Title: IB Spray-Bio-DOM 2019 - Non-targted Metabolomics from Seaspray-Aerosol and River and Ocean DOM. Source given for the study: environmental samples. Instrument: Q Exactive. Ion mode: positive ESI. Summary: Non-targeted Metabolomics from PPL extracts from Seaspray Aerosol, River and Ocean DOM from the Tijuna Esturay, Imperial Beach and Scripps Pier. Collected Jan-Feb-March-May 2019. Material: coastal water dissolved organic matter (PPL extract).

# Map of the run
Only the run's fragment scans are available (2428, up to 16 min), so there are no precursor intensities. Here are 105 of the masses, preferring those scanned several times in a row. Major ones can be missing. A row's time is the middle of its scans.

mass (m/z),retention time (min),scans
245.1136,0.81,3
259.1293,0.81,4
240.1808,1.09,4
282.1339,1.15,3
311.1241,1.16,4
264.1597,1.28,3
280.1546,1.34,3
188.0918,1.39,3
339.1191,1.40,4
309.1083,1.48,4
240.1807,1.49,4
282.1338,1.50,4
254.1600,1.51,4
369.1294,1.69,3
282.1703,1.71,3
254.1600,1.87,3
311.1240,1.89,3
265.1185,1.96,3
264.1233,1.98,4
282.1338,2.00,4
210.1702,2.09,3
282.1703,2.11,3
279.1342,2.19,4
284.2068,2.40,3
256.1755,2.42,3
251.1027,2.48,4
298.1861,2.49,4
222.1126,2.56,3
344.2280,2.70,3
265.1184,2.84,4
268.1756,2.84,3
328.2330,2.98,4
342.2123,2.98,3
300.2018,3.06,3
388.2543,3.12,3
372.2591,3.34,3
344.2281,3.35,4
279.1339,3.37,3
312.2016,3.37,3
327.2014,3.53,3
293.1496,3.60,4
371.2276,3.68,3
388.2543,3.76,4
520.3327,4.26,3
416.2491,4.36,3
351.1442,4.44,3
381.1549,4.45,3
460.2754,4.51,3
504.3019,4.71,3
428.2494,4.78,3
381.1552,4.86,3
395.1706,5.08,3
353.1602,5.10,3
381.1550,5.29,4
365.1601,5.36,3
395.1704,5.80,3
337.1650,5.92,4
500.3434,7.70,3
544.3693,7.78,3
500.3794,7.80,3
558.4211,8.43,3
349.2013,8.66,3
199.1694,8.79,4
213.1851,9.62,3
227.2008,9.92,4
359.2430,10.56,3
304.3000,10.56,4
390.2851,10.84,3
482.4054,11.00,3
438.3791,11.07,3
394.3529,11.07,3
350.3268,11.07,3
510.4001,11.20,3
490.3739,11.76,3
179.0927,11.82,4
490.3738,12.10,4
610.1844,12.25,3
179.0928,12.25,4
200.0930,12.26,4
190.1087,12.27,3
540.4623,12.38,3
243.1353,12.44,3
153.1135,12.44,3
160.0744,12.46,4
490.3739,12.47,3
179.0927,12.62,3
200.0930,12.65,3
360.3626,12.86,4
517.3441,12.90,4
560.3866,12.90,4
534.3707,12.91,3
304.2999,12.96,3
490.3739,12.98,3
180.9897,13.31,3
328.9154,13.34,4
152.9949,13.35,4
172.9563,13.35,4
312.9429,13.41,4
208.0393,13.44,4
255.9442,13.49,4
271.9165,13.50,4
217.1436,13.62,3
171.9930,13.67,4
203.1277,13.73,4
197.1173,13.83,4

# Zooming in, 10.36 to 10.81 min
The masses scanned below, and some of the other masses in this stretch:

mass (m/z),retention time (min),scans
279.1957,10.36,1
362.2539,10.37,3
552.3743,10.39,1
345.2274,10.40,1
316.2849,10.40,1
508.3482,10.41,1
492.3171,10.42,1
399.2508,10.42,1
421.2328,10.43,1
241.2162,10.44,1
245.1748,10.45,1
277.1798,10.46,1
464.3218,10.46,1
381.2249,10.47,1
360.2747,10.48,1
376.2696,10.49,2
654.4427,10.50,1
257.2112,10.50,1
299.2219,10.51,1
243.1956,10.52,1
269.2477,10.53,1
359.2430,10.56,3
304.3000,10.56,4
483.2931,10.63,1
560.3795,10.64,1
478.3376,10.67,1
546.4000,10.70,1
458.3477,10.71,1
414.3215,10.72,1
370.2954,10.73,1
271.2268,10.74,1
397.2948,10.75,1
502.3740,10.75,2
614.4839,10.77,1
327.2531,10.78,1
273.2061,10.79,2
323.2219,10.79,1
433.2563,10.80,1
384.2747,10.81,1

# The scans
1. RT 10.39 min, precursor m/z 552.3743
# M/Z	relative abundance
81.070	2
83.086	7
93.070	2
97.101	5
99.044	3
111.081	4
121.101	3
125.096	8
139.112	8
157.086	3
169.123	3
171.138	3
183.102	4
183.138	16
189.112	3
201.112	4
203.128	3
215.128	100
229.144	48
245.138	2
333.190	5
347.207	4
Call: C27H54NO10+; most likely C27H50O10 as [M+NH4]+. No structure assigned. (p = 0.98).
Fragment ions: 83.086 C6H11+ | 97.101 C7H13+ | 111.081 C7H11O+ | 125.096 C8H13O+ | 139.112 C9H15O+ | 183.138 C11H19O2+ | 201.112 C10H17O4+ | 215.128 C11H19O4+ | 229.144 C12H21O4+ | 333.190 C16H29O7+

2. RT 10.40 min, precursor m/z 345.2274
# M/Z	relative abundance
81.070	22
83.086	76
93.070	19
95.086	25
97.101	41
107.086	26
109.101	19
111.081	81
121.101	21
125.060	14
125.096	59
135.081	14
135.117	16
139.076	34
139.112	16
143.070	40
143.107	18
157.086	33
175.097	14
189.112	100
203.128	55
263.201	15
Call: C18H33O6+; most likely C18H32O6 as [M+H]+. No structure assigned. (p = 0.85).
Fragment ions: 81.070 C6H9+ | 83.086 C6H11+ | 93.070 C7H9+ | 95.086 C7H11+ | 97.101 C7H13+ | 107.086 C8H11+ | 109.101 C8H13+ | 111.081 C7H11O+ | 121.101 C9H13+ | 125.060 C7H9O2+ | 125.096 C8H13O+ | 135.081 C9H11O+ | 135.117 C10H15+ | 139.076 C8H11O2+ | 139.112 C9H15O+ | 143.070 C7H11O3+ | 143.107 C8H15O2+ | 157.086 C8H13O3+ | 175.097 C8H15O4+ | 189.112 C9H17O4+ | 203.128 C10H19O4+ | 263.201 C17H27O2+

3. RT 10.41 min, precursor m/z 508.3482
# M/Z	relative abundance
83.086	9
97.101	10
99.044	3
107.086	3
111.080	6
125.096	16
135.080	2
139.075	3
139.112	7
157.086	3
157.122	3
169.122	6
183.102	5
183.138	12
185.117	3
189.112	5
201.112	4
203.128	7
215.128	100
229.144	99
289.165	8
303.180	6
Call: C25H50NO9+; most likely C25H46O9 as [M+NH4]+. No structure assigned. (p = 0.96).
Fragment ions: 83.086 C6H11+ | 97.101 C7H13+ | 111.080 C7H11O+ | 125.096 C8H13O+ | 139.112 C9H15O+ | 169.122 C10H17O2+ | 183.102 C10H15O3+ | 183.138 C11H19O2+ | 189.112 C9H17O4+ | 201.112 C10H17O4+ | 203.128 C10H19O4+ | 215.128 C11H19O4+ | 229.144 C12H21O4+ | 289.165 C14H25O6+ | 303.180 C15H27O6+

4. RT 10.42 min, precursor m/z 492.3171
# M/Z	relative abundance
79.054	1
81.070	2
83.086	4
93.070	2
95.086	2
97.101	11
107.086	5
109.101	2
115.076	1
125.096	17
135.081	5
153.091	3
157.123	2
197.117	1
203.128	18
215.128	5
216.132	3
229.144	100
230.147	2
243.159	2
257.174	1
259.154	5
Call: Best ion formula, uncertain: C24H46NO9+. (p = 0.85).
Fragment ions: 97.101 C7H13+ | 107.086 C8H11+ | 125.096 C8H13O+ | 135.081 C9H11O+ | 203.128 C10H19O4+ | 215.128 C11H19O4+ | 229.144 C12H21O4+ | 259.154 C13H23O5+

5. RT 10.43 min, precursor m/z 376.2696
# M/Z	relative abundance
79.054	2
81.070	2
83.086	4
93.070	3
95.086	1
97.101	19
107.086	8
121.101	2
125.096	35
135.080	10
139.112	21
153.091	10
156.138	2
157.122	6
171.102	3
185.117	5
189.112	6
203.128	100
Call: Composition C19H38NO6+; not identified further. (p = 1.00). Likely class: Fatty Acyls.
Fragment ions: 97.101 C7H13+ | 107.086 C8H11+ | 125.096 C8H13O+ | 135.080 C9H11O+ | 139.112 C9H15O+ | 153.091 C9H13O2+ | 157.122 C9H17O2+ | 185.117 C10H17O3+ | 189.112 C9H17O4+ | 203.128 C10H19O4+

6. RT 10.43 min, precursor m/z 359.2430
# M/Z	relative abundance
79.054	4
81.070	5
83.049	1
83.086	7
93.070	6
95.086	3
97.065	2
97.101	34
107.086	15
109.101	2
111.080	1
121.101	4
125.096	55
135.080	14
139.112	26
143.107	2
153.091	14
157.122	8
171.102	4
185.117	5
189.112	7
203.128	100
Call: C19H35O6+; most likely C19H34O6 as [M+H]+. No structure assigned. (p = 0.99). Likely class: Fatty Acyls.
Fragment ions: 81.070 C6H9+ | 83.086 C6H11+ | 93.070 C7H9+ | 97.101 C7H13+ | 107.086 C8H11+ | 125.096 C8H13O+ | 135.080 C9H11O+ | 139.112 C9H15O+ | 153.091 C9H13O2+ | 157.122 C9H17O2+ | 171.102 C9H15O3+ | 185.117 C10H17O3+ | 189.112 C9H17O4+ | 203.128 C10H19O4+

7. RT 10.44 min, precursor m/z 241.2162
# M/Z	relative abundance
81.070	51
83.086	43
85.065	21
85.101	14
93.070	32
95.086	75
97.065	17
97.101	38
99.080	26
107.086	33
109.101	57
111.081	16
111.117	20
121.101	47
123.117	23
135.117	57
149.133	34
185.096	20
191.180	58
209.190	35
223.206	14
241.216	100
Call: C15H29O2+; most likely C15H28O2 as [M+H]+. No structure assigned. (p = 0.73). Likely class: Fatty Acyls.
Fragment ions: 81.070 C6H9+ | 83.086 C6H11+ | 85.065 C5H9O+ | 85.101 C6H13+ | 93.070 C7H9+ | 95.086 C7H11+ | 97.065 C6H9O+ | 97.101 C7H13+ | 99.080 C6H11O+ | 107.086 C8H11+ | 109.101 C8H13+ | 111.081 C7H11O+ | 111.117 C8H15+ | 121.101 C9H13+ | 123.117 C9H15+ | 191.180 C14H23+ | 209.190 C14H25O+ (CH4O lost) | 223.206 C15H27O+ (H2O lost) | 241.216 C15H29O2+ precursor

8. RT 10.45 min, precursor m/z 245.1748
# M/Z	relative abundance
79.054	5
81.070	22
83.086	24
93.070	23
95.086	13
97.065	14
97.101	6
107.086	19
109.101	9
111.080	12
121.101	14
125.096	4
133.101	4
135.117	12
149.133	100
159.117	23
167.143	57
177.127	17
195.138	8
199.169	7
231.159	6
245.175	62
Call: Composition C13H25O4+; not identified further. (p = 1.00).
Fragment ions: 79.054 C6H7+ | 81.070 C6H9+ | 83.086 C6H11+ | 93.070 C7H9+ | 95.086 C7H11+ | 97.065 C6H9O+ | 97.101 C7H13+ | 107.086 C8H11+ | 109.101 C8H13+ | 111.080 C7H11O+ | 121.101 C9H13+ | 135.117 C10H15+ | 149.133 C11H17+ | 159.117 C12H15+ | 167.143 C11H19O+ (C2H6O3 lost) | 177.127 C12H17O+ | 195.138 C12H19O2+ | 199.169 C12H23O2+ (CH2O2 lost) | 231.159 C12H23O4+ (CH2 lost) | 245.175 C13H25O4+ precursor

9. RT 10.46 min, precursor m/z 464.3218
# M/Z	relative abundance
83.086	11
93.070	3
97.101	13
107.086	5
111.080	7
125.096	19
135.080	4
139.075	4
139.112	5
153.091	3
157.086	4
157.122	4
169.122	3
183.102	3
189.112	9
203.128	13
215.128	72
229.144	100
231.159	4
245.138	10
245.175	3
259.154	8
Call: C23H46NO8+; most likely C23H42O8 as [M+NH4]+. No structure assigned. (p = 0.99).
Fragment ions: 83.086 C6H11+ | 97.101 C7H13+ | 107.086 C8H11+ | 111.080 C7H11O+ | 125.096 C8H13O+ | 139.112 C9H15O+ | 157.086 C8H13O3+ | 157.122 C9H17O2+ | 189.112 C9H17O4+ | 203.128 C10H19O4+ | 215.128 C11H19O4+ | 229.144 C12H21O4+ | 245.138 C12H21O5+ | 259.154 C13H23O5+

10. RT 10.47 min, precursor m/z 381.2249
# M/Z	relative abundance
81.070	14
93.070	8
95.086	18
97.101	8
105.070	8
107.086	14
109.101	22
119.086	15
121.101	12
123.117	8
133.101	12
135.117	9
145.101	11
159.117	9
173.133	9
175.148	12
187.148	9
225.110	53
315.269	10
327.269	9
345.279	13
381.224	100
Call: Best ion formula, uncertain: C19H34NaO6+. Another ion of the same compound would help confirm this. (p = 0.81).
Fragment ions: 81.070 C6H9+ | 93.070 C7H9+ | 95.086 C7H11+ | 97.101 C7H13+ | 105.070 C8H9+ | 107.086 C8H11+ | 109.101 C8H13+ | 119.086 C9H11+ | 121.101 C9H13+ | 123.117 C9H15+ | 135.117 C10H15+ | 145.101 C11H13+ | 159.117 C12H15+ | 173.133 C13H17+ | 175.148 C13H19+ | 187.148 C14H19+ | 225.110 C10H18NaO4+ | 381.224 C19H34NaO6+ precursor

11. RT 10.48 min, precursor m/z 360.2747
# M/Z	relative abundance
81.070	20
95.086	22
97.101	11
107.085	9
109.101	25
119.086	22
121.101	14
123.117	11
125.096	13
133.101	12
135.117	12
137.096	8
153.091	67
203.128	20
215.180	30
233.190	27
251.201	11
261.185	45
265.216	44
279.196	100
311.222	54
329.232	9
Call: Composition C19H38NO5+; not identified further. (p = 1.00).
Fragment ions: 81.070 C6H9+ | 95.086 C7H11+ | 97.101 C7H13+ | 107.085 C8H11+ | 109.101 C8H13+ | 119.086 C9H11+ | 121.101 C9H13+ | 123.117 C9H15+ | 125.096 C8H13O+ | 135.117 C10H15+ | 137.096 C9H13O+ | 153.091 C9H13O2+ | 203.128 C10H19O4+ | 215.180 C16H23+ | 233.190 C16H25O+ | 251.201 C16H27O2+ | 261.185 C17H25O2+ | 265.216 C17H29O2+ | 279.196 C17H27O3+ | 311.222 C18H31O4+ | 329.232 C18H33O5+ (CH5N lost)

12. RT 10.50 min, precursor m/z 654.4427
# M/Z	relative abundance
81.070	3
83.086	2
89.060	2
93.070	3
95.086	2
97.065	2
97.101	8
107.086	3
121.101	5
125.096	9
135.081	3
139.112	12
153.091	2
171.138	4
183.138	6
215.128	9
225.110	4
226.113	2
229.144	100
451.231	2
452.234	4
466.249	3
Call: C32H64NO12+; most likely C32H60O12 as [M+NH4]+. No structure assigned. (p = 0.99).
Fragment ions: 97.101 C7H13+ | 121.101 C9H13+ | 125.096 C8H13O+ | 139.112 C9H15O+ | 171.138 C10H19O2+ | 183.138 C11H19O2+ | 215.128 C11H19O4+ | 229.144 C12H21O4+

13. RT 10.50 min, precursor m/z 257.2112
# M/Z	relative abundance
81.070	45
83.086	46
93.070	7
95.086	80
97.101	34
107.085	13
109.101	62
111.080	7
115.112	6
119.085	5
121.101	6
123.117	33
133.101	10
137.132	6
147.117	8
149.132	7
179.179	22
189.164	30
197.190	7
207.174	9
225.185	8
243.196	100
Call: Composition C15H29O3+; not identified further. (p = 1.00).
Fragment ions: 81.070 C6H9+ | 83.086 C6H11+ | 93.070 C7H9+ | 95.086 C7H11+ | 97.101 C7H13+ | 107.085 C8H11+ | 109.101 C8H13+ | 111.080 C7H11O+ | 115.112 C7H15O+ | 119.085 C9H11+ | 121.101 C9H13+ | 123.117 C9H15+ | 137.132 C10H17+ | 179.179 C13H23+ (C2H6O3 lost) | 189.164 C14H21+ | 197.190 C13H25O+ (C2H4O2 lost) | 207.174 C14H23O+ | 225.185 C14H25O2+ (CH4O lost) | 243.196 C14H27O3+ (CH2 lost)

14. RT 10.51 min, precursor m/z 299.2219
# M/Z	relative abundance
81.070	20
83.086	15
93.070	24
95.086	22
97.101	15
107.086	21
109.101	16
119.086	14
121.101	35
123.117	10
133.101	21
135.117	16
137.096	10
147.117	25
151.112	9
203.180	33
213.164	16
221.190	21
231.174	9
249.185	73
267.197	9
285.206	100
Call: A weak lead: FA 16:2;O2 methyl ester, C17H30O4, [M+H]+. (p = 0.54).
Fragment ions: 81.070 C6H9+ | 83.086 C6H11+ | 93.070 C7H9+ | 95.086 C7H11+ | 97.101 C7H13+ | 107.086 C8H11+ | 109.101 C8H13+ | 119.086 C9H11+ | 121.101 C9H13+ | 123.117 C9H15+ | 135.117 C10H15+ | 137.096 C9H13O+ | 147.117 C11H15+ | 151.112 C10H15O+ | 203.180 C15H23+ | 213.164 C16H21+ | 221.190 C15H25O+ (C2H6O3 lost) | 231.174 C16H23O+ | 249.185 C16H25O2+ | 285.206 C16H29O4+ (CH2 lost)

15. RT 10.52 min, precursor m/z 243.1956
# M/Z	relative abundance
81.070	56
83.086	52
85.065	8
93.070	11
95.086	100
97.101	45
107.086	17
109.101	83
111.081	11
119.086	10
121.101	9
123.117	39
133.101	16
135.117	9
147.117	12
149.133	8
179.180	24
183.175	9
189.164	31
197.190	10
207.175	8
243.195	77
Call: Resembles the [M+H-H2O]+ spectrum of Brassylic acid (O=C(O)CCCCCCCCCCCC(=O)O, m/z 227.1642); the precursor differs by +CH4. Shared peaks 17, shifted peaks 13. Ion formula C14H27O3+. Treat the relationship as a lead only.
Fragment ions: 81.070 C6H9+ | 83.086 C6H11+ | 85.065 C5H9O+ | 93.070 C7H9+ | 95.086 C7H11+ | 97.101 C7H13+ | 107.086 C8H11+ | 109.101 C8H13+ | 111.081 C7H11O+ | 119.086 C9H11+ | 121.101 C9H13+ | 123.117 C9H15+ | 147.117 C11H15+ | 149.133 C11H17+ | 179.180 C13H23+ (CH2O2 + H2O lost) | 189.164 C14H21+ (3 H2O lost) | 197.190 C13H25O+ (CH2O2 lost) | 207.175 C14H23O+ (2 H2O lost) | 243.195 C14H27O3+ precursor

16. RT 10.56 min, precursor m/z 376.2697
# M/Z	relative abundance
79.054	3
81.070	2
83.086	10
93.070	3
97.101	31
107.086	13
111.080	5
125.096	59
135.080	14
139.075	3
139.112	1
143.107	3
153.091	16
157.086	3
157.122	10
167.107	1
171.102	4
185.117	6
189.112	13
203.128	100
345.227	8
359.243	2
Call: Appears at about the same time as scan 6, and together they fit one molecule, C19H34O6, as [M+H]+ there and [M+NH4]+ here. So this ion is probably C19H38NO6+.
Chance of each structure for C19H34O6 [M+NH4]+: 12% COC(=O)CCCCCCCC(=O)OCCCCCCCCC(=O)O (in silico) | 3% CCCCCCC(CC(=O)O)OC(=O)CCCCCCCCC(=O)O (in silico) | 3% O=C(O)CCCCCCCCOC(=O)CCCCCCCCC(=O)O (in silico) | 82% other
Fragment ions: 83.086 C6H11+ | 97.101 C7H13+ | 107.086 C8H11+ | 111.080 C7H11O+ | 125.096 C8H13O+ | 135.080 C9H11O+ | 153.091 C9H13O2+ | 157.122 C9H17O2+ | 185.117 C10H17O3+ | 189.112 C9H17O4+ | 203.128 C10H19O4+ | 345.227 C18H33O6+ (CH5N lost)

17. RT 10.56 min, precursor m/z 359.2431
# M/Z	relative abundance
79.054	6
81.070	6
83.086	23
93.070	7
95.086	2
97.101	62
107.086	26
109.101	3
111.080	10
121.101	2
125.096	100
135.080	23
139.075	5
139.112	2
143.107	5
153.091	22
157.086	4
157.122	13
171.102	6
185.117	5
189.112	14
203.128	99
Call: C19H35O6+; most likely C19H34O6 as [M+H]+. No structure assigned. (p = 0.99). Likely class: Fatty Acyls.
Fragment ions: 79.054 C6H7+ | 81.070 C6H9+ | 83.086 C6H11+ | 93.070 C7H9+ | 97.101 C7H13+ | 107.086 C8H11+ | 111.080 C7H11O+ | 125.096 C8H13O+ | 135.080 C9H11O+ | 139.075 C8H11O2+ | 143.107 C8H15O2+ | 153.091 C9H13O2+ | 157.086 C8H13O3+ | 157.122 C9H17O2+ | 171.102 C9H15O3+ | 185.117 C10H17O3+ | 189.112 C9H17O4+ | 203.128 C10H19O4+

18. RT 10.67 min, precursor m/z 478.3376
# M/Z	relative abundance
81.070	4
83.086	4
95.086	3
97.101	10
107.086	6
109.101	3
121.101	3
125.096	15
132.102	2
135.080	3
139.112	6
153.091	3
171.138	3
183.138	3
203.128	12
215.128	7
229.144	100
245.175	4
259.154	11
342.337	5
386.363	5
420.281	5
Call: C24H48NO8+; most likely C24H44O8 as [M+NH4]+. No structure assigned. (p = 0.98).
Fragment ions: 81.070 C6H9+ | 83.086 C6H11+ | 97.101 C7H13+ | 107.086 C8H11+ | 125.096 C8H13O+ | 139.112 C9H15O+ | 203.128 C10H19O4+ | 215.128 C11H19O4+ | 229.144 C12H21O4+ | 245.175 C13H25O4+ | 259.154 C13H23O5+ | 342.337 C21H44NO2+

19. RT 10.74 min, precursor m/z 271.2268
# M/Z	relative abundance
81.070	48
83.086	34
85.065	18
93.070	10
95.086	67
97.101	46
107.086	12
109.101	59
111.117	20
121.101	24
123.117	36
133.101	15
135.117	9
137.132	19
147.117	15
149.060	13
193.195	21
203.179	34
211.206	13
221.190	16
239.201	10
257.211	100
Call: Composition C16H31O3+; not identified further. (p = 1.00). Likely class: Fatty Acyls.
Fragment ions: 81.070 C6H9+ | 83.086 C6H11+ | 85.065 C5H9O+ | 93.070 C7H9+ | 95.086 C7H11+ | 97.101 C7H13+ | 107.086 C8H11+ | 109.101 C8H13+ | 111.117 C8H15+ | 121.101 C9H13+ | 123.117 C9H15+ | 135.117 C10H15+ | 137.132 C10H17+ | 147.117 C11H15+ | 193.195 C14H25+ (C2H6O3 lost) | 203.179 C15H23+ | 211.206 C14H27O+ (C2H4O2 lost) | 221.190 C15H25O+ | 239.201 C15H27O2+ (CH4O lost) | 257.211 C15H29O3+ (CH2 lost)

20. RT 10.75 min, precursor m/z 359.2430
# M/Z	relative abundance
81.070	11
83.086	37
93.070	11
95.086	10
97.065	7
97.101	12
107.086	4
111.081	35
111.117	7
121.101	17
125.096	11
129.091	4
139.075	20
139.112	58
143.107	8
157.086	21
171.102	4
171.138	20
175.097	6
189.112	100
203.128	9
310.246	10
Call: C19H35O6+; most likely C19H34O6 as [M+H]+. No structure assigned. (p = 1.00). Likely class: Fatty Acyls.
Fragment ions: 81.070 C6H9+ | 83.086 C6H11+ | 93.070 C7H9+ | 95.086 C7H11+ | 97.065 C6H9O+ | 97.101 C7H13+ | 111.081 C7H11O+ | 111.117 C8H15+ | 121.101 C9H13+ | 125.096 C8H13O+ | 139.075 C8H11O2+ | 139.112 C9H15O+ | 143.107 C8H15O2+ | 157.086 C8H13O3+ | 171.102 C9H15O3+ | 171.138 C10H19O2+ | 175.097 C8H15O4+ | 189.112 C9H17O4+ | 203.128 C10H19O4+

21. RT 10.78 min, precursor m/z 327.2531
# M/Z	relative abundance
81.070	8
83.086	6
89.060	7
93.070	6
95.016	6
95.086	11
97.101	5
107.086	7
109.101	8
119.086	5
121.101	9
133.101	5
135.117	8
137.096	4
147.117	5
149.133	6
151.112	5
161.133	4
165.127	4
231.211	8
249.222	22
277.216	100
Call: C19H35O4+; most likely C19H34O4 as [M+H]+. No structure assigned. (p = 0.86).
Fragment ions: 81.070 C6H9+ | 83.086 C6H11+ | 93.070 C7H9+ | 95.086 C7H11+ | 97.101 C7H13+ | 107.086 C8H11+ | 109.101 C8H13+ | 119.086 C9H11+ | 121.101 C9H13+ | 135.117 C10H15+ | 137.096 C9H13O+ | 147.117 C11H15+ | 149.133 C11H17+ | 151.112 C10H15O+ | 161.133 C12H17+ | 231.211 C17H27+ | 249.222 C17H29O+ (C2H6O3 lost) | 277.216 C18H29O2+

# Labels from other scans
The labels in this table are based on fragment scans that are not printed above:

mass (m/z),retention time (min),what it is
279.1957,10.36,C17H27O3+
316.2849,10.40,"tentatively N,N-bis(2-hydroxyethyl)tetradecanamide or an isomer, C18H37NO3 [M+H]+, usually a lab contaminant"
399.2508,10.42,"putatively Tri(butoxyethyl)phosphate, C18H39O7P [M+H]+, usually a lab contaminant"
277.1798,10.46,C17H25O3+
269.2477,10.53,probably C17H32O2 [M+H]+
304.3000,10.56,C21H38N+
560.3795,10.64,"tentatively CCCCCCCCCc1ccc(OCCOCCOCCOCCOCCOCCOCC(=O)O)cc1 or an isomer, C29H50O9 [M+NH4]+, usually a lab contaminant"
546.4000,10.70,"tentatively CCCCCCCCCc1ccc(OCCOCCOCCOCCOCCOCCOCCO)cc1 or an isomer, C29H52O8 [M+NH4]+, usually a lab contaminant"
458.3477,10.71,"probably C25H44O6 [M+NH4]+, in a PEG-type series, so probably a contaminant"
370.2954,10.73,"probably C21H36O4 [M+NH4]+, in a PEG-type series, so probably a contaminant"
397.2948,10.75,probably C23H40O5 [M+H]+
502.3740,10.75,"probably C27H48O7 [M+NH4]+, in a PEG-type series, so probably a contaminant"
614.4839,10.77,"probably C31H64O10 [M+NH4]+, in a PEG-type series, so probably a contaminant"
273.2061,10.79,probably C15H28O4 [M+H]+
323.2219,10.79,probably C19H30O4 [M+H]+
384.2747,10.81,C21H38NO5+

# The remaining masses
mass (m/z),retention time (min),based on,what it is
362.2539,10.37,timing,probably [M+NH4]+ of the molecule that gives 345.2274 (C18H32O6)
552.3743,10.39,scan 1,"probably C27H50O10 [M+NH4]+, in a PEG-type series, so probably a contaminant"
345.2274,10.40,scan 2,probably C18H32O6 [M+H]+
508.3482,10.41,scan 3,"probably C25H46O9 [M+NH4]+, in a PEG-type series, so probably a contaminant"
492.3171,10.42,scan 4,tentatively C24H46NO9+
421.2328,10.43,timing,"probably [M+Na]+ of the molecule that gives 399.2508 (putatively Tri(butoxyethyl)phosphate), usually a lab contaminant"
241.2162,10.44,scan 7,probably C15H28O2 [M+H]+
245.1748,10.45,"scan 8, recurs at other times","C13H25O4+ (perhaps background, or a peak's tail)"
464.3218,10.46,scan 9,"probably C23H42O8 [M+NH4]+, in a PEG-type series, so probably a contaminant"
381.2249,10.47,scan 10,tentatively C19H34NaO6+
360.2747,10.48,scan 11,C19H38NO5+
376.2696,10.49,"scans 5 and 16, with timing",probably [M+NH4]+ of the molecule that gives 359.2430 (C19H34O6)
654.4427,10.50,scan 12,probably C32H60O12 [M+NH4]+
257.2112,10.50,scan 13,C15H29O3+
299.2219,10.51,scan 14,"tentatively FA 16:2;O2 methyl ester, C17H30O4 [M+H]+"
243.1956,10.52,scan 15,C14H27O3+
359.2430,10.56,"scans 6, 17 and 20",probably C19H34O6 [M+H]+
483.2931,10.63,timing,probably [M+Na]+ of the molecule that gives 478.3376 (C24H44O8)
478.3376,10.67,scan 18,probably C24H44O8 [M+NH4]+
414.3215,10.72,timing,probably [M+NH4]+ of the molecule that gives 397.2948 (C23H40O5)
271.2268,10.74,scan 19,C16H31O3+
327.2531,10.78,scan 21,probably C19H34O4 [M+H]+
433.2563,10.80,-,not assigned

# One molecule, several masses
- At 10.40 min, 2 masses probably come from one molecule, C18H32O6: 345.2274 [M+H]+ and 362.2539 [M+NH4]+.
- At 10.42 min, 2 masses probably come from one molecule, putatively Tri(butoxyethyl)phosphate (C18H39O7P), usually a lab contaminant: 399.2508 [M+H]+ and 421.2328 [M+Na]+.
- At 10.56 min, 2 masses probably come from one molecule, C19H34O6: 359.2430 [M+H]+ and 376.2696 [M+NH4]+.
- At 10.67 min, 2 masses probably come from one molecule, C24H44O8: 478.3376 [M+NH4]+ and 483.2931 [M+Na]+.
- At 10.75 min, 2 masses probably come from one molecule, C23H40O5: 397.2948 [M+H]+ and 414.3215 [M+NH4]+.